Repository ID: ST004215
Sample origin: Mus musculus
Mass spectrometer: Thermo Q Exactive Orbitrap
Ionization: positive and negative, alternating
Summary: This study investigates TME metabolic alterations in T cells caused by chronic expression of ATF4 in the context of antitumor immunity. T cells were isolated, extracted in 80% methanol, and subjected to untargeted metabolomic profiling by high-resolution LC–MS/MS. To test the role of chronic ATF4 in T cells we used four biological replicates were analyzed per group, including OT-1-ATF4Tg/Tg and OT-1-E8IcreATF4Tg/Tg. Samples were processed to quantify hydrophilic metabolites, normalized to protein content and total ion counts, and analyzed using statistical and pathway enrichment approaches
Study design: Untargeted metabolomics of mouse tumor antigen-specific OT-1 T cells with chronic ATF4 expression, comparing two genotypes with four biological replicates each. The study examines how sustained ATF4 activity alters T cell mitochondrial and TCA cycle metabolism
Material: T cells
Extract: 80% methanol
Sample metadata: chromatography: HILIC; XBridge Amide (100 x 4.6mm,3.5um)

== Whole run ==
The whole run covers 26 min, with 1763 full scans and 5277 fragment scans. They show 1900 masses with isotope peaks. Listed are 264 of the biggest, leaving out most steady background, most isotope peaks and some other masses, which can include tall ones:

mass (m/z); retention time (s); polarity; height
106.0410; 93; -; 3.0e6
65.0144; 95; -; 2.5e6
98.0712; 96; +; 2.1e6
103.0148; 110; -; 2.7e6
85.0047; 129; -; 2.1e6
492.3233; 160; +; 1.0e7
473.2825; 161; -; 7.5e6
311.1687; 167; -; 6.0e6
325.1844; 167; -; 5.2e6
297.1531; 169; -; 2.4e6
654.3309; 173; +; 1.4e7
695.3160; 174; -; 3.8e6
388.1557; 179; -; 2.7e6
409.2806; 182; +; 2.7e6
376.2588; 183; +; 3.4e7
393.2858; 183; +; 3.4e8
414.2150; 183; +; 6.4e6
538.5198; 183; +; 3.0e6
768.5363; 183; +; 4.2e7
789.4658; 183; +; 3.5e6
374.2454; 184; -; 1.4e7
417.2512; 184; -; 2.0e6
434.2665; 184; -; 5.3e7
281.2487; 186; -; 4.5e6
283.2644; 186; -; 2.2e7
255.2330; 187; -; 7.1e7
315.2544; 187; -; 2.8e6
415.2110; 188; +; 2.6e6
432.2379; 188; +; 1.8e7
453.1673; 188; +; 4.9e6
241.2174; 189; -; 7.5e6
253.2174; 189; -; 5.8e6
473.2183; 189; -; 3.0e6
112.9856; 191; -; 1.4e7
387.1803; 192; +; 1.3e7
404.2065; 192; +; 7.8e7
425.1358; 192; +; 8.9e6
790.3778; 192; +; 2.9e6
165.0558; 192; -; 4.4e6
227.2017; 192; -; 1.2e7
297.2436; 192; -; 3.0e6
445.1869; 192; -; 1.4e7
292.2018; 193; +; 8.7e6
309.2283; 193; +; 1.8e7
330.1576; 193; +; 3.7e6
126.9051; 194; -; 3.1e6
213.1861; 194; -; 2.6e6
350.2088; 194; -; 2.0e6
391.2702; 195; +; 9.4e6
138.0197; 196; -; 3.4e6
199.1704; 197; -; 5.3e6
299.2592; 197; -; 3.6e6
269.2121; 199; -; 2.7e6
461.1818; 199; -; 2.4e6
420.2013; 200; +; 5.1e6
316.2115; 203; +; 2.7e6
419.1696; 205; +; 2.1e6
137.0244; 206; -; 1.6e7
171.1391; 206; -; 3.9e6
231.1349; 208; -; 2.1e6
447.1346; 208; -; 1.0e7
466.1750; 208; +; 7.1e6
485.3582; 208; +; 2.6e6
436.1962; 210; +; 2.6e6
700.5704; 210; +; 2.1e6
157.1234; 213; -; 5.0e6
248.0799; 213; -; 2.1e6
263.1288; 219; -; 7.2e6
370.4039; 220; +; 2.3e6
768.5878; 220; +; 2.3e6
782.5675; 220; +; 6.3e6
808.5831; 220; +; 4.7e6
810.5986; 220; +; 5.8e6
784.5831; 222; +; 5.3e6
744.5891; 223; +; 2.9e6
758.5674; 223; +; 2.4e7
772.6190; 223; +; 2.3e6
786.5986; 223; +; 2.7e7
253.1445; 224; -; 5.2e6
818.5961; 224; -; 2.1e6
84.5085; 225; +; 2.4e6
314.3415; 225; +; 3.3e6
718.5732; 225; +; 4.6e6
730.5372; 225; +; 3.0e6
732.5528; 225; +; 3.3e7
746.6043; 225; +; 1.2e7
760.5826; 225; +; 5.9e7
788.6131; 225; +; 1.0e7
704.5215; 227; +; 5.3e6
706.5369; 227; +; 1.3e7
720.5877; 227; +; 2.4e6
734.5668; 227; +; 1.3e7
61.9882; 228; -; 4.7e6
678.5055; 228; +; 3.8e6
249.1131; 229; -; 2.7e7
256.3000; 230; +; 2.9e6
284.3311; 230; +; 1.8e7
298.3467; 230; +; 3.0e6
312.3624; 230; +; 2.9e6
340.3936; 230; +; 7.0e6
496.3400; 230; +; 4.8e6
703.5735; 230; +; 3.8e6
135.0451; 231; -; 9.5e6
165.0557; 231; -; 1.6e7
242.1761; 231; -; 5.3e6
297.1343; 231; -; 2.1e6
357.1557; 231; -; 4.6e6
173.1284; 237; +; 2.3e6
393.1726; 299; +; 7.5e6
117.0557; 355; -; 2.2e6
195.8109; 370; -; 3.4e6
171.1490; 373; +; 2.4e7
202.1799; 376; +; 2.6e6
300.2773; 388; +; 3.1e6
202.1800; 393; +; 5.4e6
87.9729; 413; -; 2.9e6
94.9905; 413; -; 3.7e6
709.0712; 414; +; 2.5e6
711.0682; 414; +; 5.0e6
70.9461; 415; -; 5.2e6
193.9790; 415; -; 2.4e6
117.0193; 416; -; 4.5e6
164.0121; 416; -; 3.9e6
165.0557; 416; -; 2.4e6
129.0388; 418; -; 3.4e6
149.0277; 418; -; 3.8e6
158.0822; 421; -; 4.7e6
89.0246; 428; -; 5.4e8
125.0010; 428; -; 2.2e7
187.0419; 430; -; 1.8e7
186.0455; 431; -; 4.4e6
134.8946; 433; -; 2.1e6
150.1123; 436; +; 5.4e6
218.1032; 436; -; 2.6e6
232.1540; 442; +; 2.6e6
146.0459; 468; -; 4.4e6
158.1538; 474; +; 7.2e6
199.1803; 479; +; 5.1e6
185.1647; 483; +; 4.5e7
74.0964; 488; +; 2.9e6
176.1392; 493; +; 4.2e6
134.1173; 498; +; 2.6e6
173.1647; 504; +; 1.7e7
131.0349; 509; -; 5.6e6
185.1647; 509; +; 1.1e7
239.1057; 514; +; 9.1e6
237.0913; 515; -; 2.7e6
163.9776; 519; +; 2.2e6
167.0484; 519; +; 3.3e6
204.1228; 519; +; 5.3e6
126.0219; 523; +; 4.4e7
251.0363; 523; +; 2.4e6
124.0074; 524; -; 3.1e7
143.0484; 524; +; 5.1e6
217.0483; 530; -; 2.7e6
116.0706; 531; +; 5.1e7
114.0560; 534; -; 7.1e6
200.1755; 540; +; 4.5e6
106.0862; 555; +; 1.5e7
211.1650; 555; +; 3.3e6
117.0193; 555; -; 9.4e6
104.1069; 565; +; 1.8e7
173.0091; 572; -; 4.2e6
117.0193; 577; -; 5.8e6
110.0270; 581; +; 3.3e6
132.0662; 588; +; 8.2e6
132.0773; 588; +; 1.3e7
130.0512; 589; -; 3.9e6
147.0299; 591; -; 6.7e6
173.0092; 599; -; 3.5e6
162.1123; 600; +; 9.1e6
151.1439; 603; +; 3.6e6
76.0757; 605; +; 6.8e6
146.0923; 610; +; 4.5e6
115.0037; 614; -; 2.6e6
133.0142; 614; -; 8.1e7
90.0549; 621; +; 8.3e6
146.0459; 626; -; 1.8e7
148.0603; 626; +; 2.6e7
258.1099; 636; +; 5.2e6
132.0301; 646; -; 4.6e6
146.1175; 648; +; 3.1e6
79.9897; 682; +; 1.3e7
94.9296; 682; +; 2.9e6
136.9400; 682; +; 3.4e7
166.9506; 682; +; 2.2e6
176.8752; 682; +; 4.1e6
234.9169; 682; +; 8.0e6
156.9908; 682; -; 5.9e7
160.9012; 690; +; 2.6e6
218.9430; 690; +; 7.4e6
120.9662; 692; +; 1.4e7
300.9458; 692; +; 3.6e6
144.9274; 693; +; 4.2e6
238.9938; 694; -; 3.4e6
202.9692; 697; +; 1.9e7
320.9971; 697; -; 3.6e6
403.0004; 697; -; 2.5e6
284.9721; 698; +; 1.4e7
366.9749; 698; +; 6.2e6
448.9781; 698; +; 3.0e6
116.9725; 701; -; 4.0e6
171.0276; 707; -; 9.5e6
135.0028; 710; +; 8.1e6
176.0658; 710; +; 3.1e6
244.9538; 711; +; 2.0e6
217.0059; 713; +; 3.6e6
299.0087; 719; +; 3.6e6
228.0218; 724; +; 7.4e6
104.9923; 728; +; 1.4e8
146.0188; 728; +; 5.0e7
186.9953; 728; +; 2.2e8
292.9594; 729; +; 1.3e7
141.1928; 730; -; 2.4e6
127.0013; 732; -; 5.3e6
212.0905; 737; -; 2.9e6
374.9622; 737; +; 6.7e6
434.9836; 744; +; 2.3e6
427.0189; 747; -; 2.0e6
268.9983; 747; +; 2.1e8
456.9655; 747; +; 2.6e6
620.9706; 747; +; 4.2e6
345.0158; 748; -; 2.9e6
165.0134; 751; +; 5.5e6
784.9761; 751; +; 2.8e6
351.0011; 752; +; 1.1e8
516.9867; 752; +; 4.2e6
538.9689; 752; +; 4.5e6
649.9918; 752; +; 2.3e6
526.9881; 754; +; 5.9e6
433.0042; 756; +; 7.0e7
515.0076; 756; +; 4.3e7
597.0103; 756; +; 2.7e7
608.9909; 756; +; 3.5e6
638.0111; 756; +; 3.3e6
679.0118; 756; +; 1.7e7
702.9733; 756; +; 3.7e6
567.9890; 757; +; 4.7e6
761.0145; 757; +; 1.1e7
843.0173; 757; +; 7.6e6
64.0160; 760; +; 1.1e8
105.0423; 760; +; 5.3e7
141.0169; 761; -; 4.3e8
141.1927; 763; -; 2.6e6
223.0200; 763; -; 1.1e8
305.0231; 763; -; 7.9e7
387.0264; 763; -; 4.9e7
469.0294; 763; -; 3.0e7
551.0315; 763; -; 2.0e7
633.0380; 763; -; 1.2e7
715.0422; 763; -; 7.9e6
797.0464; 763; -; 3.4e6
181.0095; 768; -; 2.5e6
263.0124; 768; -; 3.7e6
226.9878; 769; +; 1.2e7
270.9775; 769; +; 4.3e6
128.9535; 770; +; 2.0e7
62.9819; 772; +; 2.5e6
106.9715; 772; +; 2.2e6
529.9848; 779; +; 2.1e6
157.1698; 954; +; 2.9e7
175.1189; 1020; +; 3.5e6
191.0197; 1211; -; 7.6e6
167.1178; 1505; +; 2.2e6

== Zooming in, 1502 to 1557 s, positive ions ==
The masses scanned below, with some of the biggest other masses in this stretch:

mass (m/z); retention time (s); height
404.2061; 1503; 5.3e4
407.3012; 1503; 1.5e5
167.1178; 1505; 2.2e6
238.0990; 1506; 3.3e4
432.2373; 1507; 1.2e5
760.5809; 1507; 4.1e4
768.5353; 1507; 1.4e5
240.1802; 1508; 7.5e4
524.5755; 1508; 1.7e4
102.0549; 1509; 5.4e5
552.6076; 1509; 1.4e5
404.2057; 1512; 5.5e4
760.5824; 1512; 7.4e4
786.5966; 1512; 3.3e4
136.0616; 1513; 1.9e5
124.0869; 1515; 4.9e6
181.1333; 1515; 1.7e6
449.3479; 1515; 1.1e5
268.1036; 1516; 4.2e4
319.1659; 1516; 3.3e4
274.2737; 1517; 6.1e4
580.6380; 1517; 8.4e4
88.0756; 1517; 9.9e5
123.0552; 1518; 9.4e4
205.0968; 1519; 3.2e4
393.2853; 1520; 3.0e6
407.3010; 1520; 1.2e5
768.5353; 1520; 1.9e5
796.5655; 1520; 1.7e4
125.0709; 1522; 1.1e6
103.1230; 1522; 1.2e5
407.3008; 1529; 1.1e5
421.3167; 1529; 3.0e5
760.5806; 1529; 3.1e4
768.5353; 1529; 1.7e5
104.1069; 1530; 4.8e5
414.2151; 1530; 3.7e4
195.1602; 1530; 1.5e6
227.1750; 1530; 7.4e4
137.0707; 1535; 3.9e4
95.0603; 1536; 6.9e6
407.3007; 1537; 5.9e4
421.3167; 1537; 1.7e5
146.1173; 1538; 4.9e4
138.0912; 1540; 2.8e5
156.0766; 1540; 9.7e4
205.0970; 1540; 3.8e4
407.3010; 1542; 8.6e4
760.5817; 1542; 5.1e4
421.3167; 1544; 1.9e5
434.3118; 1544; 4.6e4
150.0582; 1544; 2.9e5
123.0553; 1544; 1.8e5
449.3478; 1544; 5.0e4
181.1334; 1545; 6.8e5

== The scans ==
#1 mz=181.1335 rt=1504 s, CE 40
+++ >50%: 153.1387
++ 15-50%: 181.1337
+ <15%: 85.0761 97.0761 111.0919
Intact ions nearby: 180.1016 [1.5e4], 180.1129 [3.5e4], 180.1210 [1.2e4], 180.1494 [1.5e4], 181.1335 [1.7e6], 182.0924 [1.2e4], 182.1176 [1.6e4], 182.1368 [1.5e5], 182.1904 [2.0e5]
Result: Ion formula C10H17N2O+; adduct and structure open.
Peak assignments: 85.0761 = C4H9N2+ loss of C6H8O | 97.0761 = C5H9N2+ loss of C5H8O | 111.0919 = C6H11N2+ loss of C4H6O | 153.1387 = C9H17N2+ loss of CO | 181.1337 = C10H17N2O+ (precursor)
Chance of each structure for C10H18N2O2 [M+H-H2O]+: 2-(3-cyanopropylamino)-4-methylpentanoic acid, CC(C)CC(NCCCC#N)C(=O)O 0.28 | other 0.72

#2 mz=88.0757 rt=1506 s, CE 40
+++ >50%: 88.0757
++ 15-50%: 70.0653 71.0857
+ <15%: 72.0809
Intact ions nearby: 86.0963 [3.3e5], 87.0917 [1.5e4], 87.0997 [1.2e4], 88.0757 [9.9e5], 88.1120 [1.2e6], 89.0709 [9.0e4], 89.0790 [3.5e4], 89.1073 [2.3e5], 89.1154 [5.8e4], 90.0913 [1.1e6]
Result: C4H10NO+; most likely C4H9NO as [M+H]+. No structure assigned.
Peak assignments: 70.0653 = C4H8N+ loss of H2O | 88.0757 = C4H10NO+ (precursor)

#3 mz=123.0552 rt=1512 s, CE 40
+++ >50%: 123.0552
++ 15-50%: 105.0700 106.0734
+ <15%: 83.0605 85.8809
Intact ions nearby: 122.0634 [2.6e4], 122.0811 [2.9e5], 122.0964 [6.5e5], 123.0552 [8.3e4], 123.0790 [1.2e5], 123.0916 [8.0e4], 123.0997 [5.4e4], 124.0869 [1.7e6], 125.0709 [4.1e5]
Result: Ion formula probably C6H7N2O+. This scan alone may not settle the call. The spectrum may be mixed.

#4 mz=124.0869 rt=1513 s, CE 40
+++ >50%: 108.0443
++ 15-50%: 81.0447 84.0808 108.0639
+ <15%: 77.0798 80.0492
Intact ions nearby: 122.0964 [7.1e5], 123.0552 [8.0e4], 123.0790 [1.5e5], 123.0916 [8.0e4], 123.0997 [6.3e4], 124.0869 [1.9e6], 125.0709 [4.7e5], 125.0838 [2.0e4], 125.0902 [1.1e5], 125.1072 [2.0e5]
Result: Ion formula probably C6H10N3+. Much of the strong signal is not assigned to this ion.

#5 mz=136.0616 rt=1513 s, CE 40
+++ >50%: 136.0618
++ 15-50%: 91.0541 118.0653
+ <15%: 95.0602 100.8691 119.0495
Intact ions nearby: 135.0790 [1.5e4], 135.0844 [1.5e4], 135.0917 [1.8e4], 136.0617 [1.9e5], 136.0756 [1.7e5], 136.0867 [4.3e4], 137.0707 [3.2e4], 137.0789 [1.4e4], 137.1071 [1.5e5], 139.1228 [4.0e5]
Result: Ion formula probably C5H6N5+. This scan alone may not settle the call. The spectrum may be mixed.

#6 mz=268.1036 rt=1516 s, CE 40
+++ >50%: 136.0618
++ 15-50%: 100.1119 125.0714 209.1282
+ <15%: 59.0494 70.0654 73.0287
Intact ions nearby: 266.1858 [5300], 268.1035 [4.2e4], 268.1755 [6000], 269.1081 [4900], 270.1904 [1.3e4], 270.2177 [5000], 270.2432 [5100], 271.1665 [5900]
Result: [M+H]+ of C10H13N5O4; a weak lead is Adenosine, Nc1ncnc2c1ncn2C1OC(CO)C(O)C1O or something close to it.
Peak assignments: 59.0494 = C3H7O+ | 70.0654 = C4H8N+ | 73.0287 = C3H5O2+ | 125.0714 = C6H9N2O+ | 136.0618 = C5H6N5+
Chance of each structure for C10H13N5O4 [M+H]+: Adenosine, Nc1ncnc2c1ncn2C1OC(CO)C(O)C1O 0.35 | other 0.65

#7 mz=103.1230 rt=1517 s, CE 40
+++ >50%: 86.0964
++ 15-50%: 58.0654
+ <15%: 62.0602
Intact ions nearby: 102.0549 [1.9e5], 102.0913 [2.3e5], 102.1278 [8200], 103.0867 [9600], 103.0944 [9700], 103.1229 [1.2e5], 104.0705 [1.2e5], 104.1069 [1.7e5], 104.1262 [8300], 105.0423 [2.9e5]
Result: Likely Cadaverine, NCCCCCN (C5H14N2, [M+H]+). Class: Organonitrogen compounds.
Peak assignments: 58.0654 = C3H8N+ loss of C2H7N | 86.0964 = C5H12N+ loss of NH3
Chance of each structure for C5H14N2 [M+H]+: Cadaverine, NCCCCCN 0.74 | other 0.26

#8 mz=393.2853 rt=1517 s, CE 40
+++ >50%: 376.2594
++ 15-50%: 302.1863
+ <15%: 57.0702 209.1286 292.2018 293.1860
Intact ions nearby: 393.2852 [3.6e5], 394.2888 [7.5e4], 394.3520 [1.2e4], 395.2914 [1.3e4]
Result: [M+NH4]+ of C21H33N3O3; best candidate, uncertain: CC(C)(C)C(=O)Nc1cc(NC(=O)C(C)(C)C)cc(NC(=O)C(C)(C)C)c1. Class: Benzene and substituted derivatives.
Peak assignments: 57.0702 = C4H9+ | 209.1286 = C11H17N2O2+ | 292.2018 = C16H26N3O2+ | 293.1860 = C16H25N2O3+ | 376.2594 = C21H34N3O3+ loss of NH3
Chance of each structure for C21H33N3O3 [M+NH4]+: CC(C)(C)C(=O)Nc1cc(NC(=O)C(C)(C)C)cc(NC(=O)C(C)(C)C)c1 0.65 | N-[3,5-bis(2-methylbutanoylamino)phenyl]-2-methylbutanamide, CCC(C)C(=O)Nc1cc(NC(=O)C(C)CC)cc(NC(=O)C(C)CC)c1 0.05 | other 0.30

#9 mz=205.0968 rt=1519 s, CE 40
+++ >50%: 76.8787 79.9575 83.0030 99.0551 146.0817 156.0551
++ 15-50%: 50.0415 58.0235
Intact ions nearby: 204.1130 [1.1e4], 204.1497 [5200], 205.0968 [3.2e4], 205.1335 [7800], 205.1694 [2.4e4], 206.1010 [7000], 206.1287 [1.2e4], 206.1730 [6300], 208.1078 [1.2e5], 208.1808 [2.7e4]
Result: Ion formula probably C11H13N2O2+. This scan alone may not settle the call.

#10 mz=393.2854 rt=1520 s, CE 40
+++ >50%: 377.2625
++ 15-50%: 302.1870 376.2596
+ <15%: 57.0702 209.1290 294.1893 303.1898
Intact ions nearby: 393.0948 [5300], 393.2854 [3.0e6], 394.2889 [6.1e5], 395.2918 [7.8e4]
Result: Ion formula probably C21H37N4O3+. Much of the strong signal is not assigned to this ion.

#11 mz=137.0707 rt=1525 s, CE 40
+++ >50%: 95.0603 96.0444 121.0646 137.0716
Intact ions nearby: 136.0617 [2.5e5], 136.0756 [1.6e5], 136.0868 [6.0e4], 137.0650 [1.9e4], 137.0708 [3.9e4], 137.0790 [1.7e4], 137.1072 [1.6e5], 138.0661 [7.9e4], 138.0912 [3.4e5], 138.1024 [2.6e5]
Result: Ion formula C7H9N2O+; adduct and structure open.
Peak assignments: 95.0603 = C5H7N2+ loss of C2H2O | 96.0444 = C5H6NO+ loss of C2H3N | 137.0716 = C7H9N2O+ (precursor)

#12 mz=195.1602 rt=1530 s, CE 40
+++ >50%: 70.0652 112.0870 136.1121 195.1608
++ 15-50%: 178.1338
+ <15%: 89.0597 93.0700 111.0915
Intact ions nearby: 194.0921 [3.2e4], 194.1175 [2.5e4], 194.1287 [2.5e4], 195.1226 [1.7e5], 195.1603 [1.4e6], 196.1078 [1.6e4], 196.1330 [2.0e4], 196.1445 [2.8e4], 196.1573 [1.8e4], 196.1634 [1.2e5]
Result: C10H19N4+; most likely C10H18N4 as [M+H]+. No structure assigned.
Peak assignments: 70.0652 = C4H8N+ | 93.0700 = C7H9+ | 111.0915 = C6H11N2+ loss of C4H8N2 | 112.0870 = C5H10N3+ loss of C5H9N | 136.1121 = C9H14N+ loss of CH5N3 | 178.1338 = C10H16N3+ loss of NH3 | 195.1608 = C10H19N4+ (precursor)

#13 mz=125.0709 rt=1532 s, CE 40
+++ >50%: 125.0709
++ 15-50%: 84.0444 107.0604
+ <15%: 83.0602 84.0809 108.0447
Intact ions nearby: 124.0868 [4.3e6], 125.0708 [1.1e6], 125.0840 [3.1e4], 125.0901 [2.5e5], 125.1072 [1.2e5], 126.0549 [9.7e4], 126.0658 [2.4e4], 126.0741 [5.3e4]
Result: Ion formula C6H9N2O+; adduct and structure open. This scan alone may not settle the call.
Peak assignments: 83.0602 = C4H7N2+ loss of C2H2O | 84.0444 = C4H6NO+ loss of C2H3N | 107.0604 = C6H7N2+ loss of H2O | 108.0447 = C6H6NO+ loss of NH3 | 125.0709 = C6H9N2O+ (precursor)

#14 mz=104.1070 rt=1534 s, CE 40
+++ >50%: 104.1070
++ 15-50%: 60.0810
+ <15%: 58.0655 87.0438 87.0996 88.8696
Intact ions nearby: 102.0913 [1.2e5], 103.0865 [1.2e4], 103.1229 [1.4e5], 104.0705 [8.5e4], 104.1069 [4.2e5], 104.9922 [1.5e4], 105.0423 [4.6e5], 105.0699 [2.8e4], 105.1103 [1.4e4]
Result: [M]+ of C5H14NO: Choline, C[N+](C)(C)CCO. Class: Organonitrogen compounds.
Peak assignments: 58.0655 = C3H8N+ dimethyliminium | 60.0810 = C3H10N+ protonated trimethylamine | 104.1070 = C5H14NO+ (precursor)
Chance of each structure for C5H14NO [M]+: Choline, C[N+](C)(C)CCO 0.96 | other 0.04

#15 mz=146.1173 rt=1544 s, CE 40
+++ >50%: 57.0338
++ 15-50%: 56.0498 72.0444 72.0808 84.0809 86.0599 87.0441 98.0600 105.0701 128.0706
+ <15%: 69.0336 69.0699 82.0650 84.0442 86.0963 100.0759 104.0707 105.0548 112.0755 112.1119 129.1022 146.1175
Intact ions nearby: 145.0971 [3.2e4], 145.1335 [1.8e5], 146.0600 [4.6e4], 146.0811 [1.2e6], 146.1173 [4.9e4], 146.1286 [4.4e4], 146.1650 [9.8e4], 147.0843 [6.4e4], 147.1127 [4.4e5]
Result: Ion formula C7H16NO2+; adduct and structure open.
Peak assignments: 56.0498 = C3H6N+ loss of C4H10O2 | 57.0338 = C3H5O+ loss of C4H11NO | 69.0336 = C4H5O+ | 69.0699 = C5H9+ loss of C2H7NO2 | 72.0444 = C3H6NO+ loss of C4H10O | 72.0808 = C4H10N+ loss of C3H6O2 | 82.0650 = C5H8N+ | 84.0442 = C4H6NO+ | 84.0809 = C5H10N+ loss of C2H6O2 | 86.0599 = C4H8NO+ loss of C3H8O | 86.0963 = C5H12N+ loss of C2H4O2 | 87.0441 = C4H7O2+ loss of C3H9N | 98.0600 = C5H8NO+ | 100.0759 = C5H10NO+ loss of C2H6O | 104.0707 = C4H10NO2+ loss of C3H6 | 112.0755 = C6H10NO+ | 146.1175 = C7H16NO2+ (precursor)

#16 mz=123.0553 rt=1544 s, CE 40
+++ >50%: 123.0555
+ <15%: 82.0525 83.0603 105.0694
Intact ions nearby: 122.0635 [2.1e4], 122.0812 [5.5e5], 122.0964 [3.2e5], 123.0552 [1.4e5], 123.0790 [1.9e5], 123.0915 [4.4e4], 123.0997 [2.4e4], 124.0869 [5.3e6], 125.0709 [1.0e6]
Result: Ion formula C6H7N2O+; adduct and structure open.

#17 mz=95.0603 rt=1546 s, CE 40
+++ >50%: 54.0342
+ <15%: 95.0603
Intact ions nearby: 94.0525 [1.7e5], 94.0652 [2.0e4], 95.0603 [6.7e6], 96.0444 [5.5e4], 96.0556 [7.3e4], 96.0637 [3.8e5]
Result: Ion formula C5H7N2+; adduct and structure open.
Peak assignments: 54.0342 = C3H4N+ loss of C2H3N | 95.0603 = C5H7N2+ (precursor)

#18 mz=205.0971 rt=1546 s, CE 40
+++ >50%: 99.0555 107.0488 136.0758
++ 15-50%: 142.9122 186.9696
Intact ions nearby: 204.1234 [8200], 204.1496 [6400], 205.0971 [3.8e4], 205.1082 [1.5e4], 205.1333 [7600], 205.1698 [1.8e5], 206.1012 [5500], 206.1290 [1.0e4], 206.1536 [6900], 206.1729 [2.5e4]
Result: Ion formula C11H13N2O2+; adduct and structure open.
Peak assignments: 99.0555 = C4H7N2O+ | 107.0488 = C7H7O+ loss of C4H6N2O | 136.0758 = C8H10NO+ loss of C3H3NO

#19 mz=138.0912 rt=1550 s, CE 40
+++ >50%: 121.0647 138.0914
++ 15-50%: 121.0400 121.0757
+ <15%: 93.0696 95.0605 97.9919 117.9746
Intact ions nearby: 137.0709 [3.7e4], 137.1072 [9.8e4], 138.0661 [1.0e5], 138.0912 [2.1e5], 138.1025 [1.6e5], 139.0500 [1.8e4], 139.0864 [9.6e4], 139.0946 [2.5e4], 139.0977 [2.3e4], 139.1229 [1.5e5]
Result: Ion formula C8H12NO+; adduct and structure open.
Peak assignments: 93.0696 = C7H9+ loss of CH3NO | 121.0647 = C8H9O+ loss of NH3 | 138.0914 = C8H12NO+ (precursor)

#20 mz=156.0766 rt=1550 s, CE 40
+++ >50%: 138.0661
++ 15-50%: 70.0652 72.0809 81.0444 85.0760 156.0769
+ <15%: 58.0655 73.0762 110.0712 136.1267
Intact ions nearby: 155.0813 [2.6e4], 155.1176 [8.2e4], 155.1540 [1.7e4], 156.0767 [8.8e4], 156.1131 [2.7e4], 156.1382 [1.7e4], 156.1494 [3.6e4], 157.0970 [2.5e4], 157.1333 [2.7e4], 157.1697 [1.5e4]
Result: C6H10N3O2+; most likely C6H9N3O2 as [M+H]+. No structure assigned. Class: Diazines.
Peak assignments: 58.0655 = C3H8N+ loss of C3H2N2O2 | 70.0652 = C4H8N+ loss of C2H2N2O2 | 72.0809 = C4H10N+ loss of C2N2O2 | 73.0762 = C3H9N2+ loss of C3HNO2 | 81.0444 = C4H5N2+ loss of C2H5NO2 | 85.0760 = C4H9N2+ loss of C2HNO2 | 110.0712 = C5H8N3+ loss of CH2O2 | 138.0661 = C6H8N3O+ loss of H2O | 156.0769 = C6H10N3O2+ (precursor)
Chance of each structure for C6H9N3O2 [M+H]+: Bacimethrin, COc1ncc(CO)c(N)n1 0.06 | 5-(hydroxymethyl)-6-(methylamino)-1H-pyrimidin-2-one, CNc1[nH]c(=O)ncc1CO 0.04 | 4-amino-5-(hydroxymethyl)-1-methylpyrimidin-2-one, Cn1cc(CO)c(N)nc1=O 0.03 | other 0.87

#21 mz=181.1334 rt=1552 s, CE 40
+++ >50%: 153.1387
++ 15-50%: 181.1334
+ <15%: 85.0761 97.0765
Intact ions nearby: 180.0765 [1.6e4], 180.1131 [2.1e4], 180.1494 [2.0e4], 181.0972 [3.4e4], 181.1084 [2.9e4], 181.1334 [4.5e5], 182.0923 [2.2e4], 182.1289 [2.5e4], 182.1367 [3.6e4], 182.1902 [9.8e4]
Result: Ion formula C10H17N2O+; adduct and structure open.
Peak assignments: 85.0761 = C4H9N2+ loss of C6H8O | 97.0765 = C5H9N2+ loss of C5H8O | 153.1387 = C9H17N2+ loss of CO | 181.1334 = C10H17N2O+ (precursor)
Chance of each structure for C10H18N2O2 [M+H-H2O]+: 2-(3-cyanopropylamino)-4-methylpentanoic acid, CC(C)CC(NCCCC#N)C(=O)O 0.28 | other 0.72

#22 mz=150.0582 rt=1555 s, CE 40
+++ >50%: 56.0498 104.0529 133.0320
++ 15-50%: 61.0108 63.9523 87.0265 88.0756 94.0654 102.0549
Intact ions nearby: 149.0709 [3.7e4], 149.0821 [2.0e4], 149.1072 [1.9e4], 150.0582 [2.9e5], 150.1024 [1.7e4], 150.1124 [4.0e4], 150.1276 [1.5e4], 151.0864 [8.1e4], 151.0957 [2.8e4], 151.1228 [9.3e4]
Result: C5H11NO2S, seen as [M+H]+. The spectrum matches Methionine, CSCCC(N)C(=O)O (MSI level 2). (Organic acids and derivatives > Carboxylic acids and derivatives).
Peak assignments: 56.0498 = C3H6N+ loss of C2H6O2S | 61.0108 = C2H5S+ loss of C3H7NO2 | 87.0265 = C4H7S+ loss of CH5NO2 | 102.0549 = C4H8NO2+ loss of CH4S | 104.0529 = C4H10NS+ loss of CH2O2 | 133.0320 = C5H9O2S+ loss of NH3

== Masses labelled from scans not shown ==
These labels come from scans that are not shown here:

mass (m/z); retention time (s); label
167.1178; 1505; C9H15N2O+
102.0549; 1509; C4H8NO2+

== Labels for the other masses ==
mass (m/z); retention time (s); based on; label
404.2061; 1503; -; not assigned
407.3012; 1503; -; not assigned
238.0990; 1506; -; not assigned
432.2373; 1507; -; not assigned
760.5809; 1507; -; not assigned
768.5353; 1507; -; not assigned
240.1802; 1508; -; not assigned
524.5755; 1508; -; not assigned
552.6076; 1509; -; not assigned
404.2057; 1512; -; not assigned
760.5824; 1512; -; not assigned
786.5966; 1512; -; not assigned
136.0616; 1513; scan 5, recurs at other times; tentatively C5H6N5+ (the spectrum may be mixed) (perhaps background, or a peak's tail)
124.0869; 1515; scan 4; tentatively C6H10N3+ (the spectrum may be mixed)
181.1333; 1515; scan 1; C10H17N2O+
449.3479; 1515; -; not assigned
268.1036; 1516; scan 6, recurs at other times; tentatively Adenosine or an isomer, C10H13N5O4 [M+H]+ (perhaps background, or a peak's tail)
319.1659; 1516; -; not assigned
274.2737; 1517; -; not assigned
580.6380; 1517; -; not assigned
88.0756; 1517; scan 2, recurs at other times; probably C4H9NO [M+H]+ (perhaps background, or a peak's tail)
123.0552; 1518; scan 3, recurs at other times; tentatively C6H7N2O+ (the spectrum may be mixed) (perhaps background, or a peak's tail)
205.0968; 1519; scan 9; tentatively C11H13N2O2+
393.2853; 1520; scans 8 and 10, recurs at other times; tentatively CC(C)(C)C(=O)Nc1cc(NC(=O)C(C)(C)C)cc(NC(=O)C(C)(C)C)c1, C21H33N3O3 [M+NH4]+, usually a lab contaminant (perhaps background, or a peak's tail)
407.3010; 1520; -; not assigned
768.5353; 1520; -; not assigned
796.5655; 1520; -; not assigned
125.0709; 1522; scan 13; probably C6H9N2O+
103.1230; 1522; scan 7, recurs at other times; likely Cadaverine, C5H14N2 [M+H]+ (perhaps background, or a peak's tail)
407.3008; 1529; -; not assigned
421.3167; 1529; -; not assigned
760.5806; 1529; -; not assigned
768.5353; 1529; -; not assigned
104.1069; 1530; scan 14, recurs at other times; Choline, C5H14NO [M]+ (perhaps background, or a peak's tail)
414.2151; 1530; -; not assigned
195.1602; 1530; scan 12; probably C10H18N4 [M+H]+
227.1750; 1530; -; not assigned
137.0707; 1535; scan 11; C7H9N2O+
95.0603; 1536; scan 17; C5H7N2+
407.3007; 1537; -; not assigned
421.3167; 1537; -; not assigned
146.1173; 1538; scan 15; C7H16NO2+
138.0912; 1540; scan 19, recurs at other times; C8H12NO+ (perhaps background, or a peak's tail)
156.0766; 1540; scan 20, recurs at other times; probably C6H9N3O2 [M+H]+ (perhaps background, or a peak's tail)
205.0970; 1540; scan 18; C11H13N2O2+
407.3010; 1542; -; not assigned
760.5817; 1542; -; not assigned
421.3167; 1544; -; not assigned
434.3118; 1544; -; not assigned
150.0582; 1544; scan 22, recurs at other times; putatively Methionine, C5H11NO2S [M+H]+ (perhaps background, or a peak's tail)
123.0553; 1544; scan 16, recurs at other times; C6H7N2O+ (perhaps background, or a peak's tail)
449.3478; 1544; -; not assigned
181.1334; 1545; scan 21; C10H17N2O+